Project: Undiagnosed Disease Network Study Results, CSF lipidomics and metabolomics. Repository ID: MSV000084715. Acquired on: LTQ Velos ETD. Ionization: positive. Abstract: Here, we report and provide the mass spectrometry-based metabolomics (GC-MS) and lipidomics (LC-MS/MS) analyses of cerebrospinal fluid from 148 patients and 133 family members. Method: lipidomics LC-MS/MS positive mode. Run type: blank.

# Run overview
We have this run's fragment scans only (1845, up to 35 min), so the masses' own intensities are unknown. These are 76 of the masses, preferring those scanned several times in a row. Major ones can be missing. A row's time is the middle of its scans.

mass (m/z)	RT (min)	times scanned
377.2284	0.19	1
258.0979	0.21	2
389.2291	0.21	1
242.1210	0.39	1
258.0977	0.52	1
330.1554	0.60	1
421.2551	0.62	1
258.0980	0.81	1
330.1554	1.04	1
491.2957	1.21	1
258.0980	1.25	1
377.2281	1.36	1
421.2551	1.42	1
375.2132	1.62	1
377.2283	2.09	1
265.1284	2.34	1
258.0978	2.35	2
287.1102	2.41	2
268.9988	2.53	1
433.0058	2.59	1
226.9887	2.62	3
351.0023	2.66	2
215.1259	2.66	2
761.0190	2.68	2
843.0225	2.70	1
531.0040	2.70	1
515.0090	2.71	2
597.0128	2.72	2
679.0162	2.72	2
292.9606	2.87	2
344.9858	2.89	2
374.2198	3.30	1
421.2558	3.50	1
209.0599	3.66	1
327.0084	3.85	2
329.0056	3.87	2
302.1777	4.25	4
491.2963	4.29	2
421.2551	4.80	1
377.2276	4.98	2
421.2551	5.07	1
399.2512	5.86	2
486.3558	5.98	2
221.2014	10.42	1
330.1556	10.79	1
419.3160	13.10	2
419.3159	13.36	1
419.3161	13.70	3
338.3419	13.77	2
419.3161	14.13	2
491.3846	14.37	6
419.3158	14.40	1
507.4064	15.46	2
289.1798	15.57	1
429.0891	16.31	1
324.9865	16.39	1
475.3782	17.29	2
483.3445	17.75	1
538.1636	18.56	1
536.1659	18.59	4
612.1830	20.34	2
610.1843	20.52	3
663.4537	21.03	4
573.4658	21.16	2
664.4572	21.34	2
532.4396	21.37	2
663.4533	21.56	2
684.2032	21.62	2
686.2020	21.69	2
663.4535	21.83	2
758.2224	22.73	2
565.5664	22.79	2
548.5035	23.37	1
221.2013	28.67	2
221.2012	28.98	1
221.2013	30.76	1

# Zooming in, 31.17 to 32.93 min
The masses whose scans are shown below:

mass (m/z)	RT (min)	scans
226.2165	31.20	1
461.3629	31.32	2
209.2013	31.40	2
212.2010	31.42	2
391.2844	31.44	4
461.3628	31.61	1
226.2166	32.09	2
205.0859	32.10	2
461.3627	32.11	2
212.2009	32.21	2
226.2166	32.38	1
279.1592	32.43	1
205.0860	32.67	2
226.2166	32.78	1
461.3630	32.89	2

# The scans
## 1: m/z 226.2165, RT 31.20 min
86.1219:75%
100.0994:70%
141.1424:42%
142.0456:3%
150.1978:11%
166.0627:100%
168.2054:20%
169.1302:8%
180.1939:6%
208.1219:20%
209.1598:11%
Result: Ion formula probably C14H28NO+. This scan alone may not settle the call. Much of the strong signal is not assigned to this ion.

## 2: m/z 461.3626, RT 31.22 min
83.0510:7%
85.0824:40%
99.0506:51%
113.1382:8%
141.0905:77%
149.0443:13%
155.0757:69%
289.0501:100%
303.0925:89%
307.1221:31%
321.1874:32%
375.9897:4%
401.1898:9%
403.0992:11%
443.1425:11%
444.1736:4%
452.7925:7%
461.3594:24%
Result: Ion formula probably C29H49O4+. Another ion of the same compound would help confirm this. Much of the strong signal is not assigned to this ion.

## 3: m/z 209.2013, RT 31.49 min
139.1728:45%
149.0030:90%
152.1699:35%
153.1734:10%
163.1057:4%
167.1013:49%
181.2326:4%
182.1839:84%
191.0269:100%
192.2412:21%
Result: Ion formula probably C13H25N2+. This scan alone may not settle the call. Much of the strong signal is not assigned to this ion.

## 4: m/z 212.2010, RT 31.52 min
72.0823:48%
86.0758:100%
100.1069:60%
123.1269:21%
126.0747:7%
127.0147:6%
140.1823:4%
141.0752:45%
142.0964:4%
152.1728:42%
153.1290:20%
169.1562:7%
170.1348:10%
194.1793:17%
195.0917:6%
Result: Neutral losses: C3H9N to 153.1290. Fragments with one fitting formula: 153.1290 C10H17O+, 72.0823 C4H10N+.

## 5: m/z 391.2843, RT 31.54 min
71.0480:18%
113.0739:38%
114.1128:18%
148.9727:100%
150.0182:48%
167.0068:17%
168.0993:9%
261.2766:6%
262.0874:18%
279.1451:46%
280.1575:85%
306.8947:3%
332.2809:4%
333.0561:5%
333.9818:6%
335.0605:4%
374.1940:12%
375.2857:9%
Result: Ion formula probably C24H39O4+. This scan alone may not settle the call. Much of the strong signal is not assigned to this ion.

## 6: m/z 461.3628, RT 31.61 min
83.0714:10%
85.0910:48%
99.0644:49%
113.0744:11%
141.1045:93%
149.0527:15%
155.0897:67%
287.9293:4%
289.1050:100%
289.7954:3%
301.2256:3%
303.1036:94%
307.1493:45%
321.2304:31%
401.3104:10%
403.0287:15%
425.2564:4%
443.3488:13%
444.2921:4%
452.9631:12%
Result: Ion formula probably C29H49O4+. Another ion of the same compound would help confirm this. Much of the strong signal is not assigned to this ion.

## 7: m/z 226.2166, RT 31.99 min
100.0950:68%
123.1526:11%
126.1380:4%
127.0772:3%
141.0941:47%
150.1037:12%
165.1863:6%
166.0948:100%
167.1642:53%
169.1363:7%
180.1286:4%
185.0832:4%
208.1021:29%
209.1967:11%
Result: Ion formula probably C14H28NO+. This scan alone may not settle the call. Much of the strong signal is not assigned to this ion.

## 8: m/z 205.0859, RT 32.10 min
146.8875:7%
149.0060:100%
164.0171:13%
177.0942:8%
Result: Ion formula probably C12H13O3+. This scan alone may not settle the call. Much of the strong signal is not assigned to this ion.

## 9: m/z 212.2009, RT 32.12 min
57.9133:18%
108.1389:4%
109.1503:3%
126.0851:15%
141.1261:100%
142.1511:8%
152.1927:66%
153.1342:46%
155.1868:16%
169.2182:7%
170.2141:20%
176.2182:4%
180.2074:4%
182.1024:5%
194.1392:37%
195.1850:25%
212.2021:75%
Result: Ion formula probably C13H26NO+. Much of the strong signal is not assigned to this ion.

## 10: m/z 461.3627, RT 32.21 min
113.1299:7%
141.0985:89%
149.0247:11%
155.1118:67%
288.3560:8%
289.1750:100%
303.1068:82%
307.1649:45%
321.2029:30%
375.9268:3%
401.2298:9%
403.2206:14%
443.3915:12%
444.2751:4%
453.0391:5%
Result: Ion formula probably C29H49O4+. Another ion of the same compound would help confirm this. Much of the strong signal is not assigned to this ion.

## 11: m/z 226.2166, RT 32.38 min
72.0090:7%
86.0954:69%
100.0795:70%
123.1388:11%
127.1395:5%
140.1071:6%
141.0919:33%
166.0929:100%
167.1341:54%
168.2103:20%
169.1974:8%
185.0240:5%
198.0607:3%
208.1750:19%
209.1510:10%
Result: Ion formula probably C14H28NO+. This scan alone may not settle the call. Much of the strong signal is not assigned to this ion.

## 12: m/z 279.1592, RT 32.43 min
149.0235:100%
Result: Likely formula C16H22O4 ([M+H]+, ion C16H23O4+). (p = 0.77). Class: Benzene and substituted derivatives.
Annotated peaks: 149.0235 C8H5O3+
Possible structures for C16H22O4 [M+H]+ (probability): 0.26 Diisobutyl phthalate, CC(C)COC(=O)c1ccccc1C(=O)OCC(C)C | 0.06 Dibutyl phthalate, CCCCOC(=O)c1ccccc1C(=O)OCCCC | 0.05 Octyl hydrogen phthalate, CCCCCCCCOC(=O)c1ccccc1C(=O)O | 0.63 something else

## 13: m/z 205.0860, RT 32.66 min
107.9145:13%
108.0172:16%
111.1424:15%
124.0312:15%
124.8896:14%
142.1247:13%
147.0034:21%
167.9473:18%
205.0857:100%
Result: Ion formula probably C12H13O3+. This scan alone may not settle the call.

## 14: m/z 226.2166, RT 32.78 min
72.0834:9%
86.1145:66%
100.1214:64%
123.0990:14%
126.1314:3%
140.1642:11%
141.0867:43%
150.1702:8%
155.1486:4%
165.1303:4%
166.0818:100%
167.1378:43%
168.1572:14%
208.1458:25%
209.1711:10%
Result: Ion formula probably C14H28NO+. This scan alone may not settle the call. Much of the strong signal is not assigned to this ion.

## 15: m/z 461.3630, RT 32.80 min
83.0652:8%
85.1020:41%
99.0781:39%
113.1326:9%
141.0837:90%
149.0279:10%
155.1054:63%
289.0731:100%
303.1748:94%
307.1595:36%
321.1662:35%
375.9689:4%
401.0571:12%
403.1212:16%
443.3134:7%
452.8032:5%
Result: Fragments with one fitting formula: 113.1326 C8H17+, 85.1020 C6H13+.

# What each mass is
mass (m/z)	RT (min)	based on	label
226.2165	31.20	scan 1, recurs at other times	tentatively C14H28NO+ (the spectrum may be mixed) (perhaps background, or a peak's tail)
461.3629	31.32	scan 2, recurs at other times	tentatively C29H49O4+ (the spectrum may be mixed) (perhaps background, or a peak's tail)
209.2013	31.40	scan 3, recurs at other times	tentatively C13H25N2+ (the spectrum may be mixed) (perhaps background, or a peak's tail)
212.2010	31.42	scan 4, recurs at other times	unassigned (perhaps background, or a peak's tail)
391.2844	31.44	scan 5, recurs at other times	tentatively C24H39O4+ (the spectrum may be mixed) (perhaps background, or a peak's tail)
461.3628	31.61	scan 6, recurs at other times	tentatively C29H49O4+ (the spectrum may be mixed) (perhaps background, or a peak's tail)
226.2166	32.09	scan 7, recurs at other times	tentatively C14H28NO+ (the spectrum may be mixed) (perhaps background, or a peak's tail)
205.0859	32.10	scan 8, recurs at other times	tentatively C12H13O3+ (the spectrum may be mixed) (perhaps background, or a peak's tail)
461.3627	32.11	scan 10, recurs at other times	tentatively C29H49O4+ (the spectrum may be mixed) (perhaps background, or a peak's tail)
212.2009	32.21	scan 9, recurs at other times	tentatively C13H26NO+ (the spectrum may be mixed) (perhaps background, or a peak's tail)
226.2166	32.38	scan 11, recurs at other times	tentatively C14H28NO+ (the spectrum may be mixed) (perhaps background, or a peak's tail)
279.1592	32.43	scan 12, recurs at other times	probably C16H22O4 [M+H]+ (perhaps background, or a peak's tail)
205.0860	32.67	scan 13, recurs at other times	tentatively C12H13O3+ (perhaps background, or a peak's tail)
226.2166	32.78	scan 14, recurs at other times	tentatively C14H28NO+ (the spectrum may be mixed) (perhaps background, or a peak's tail)
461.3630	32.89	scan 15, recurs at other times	unassigned (perhaps background, or a peak's tail)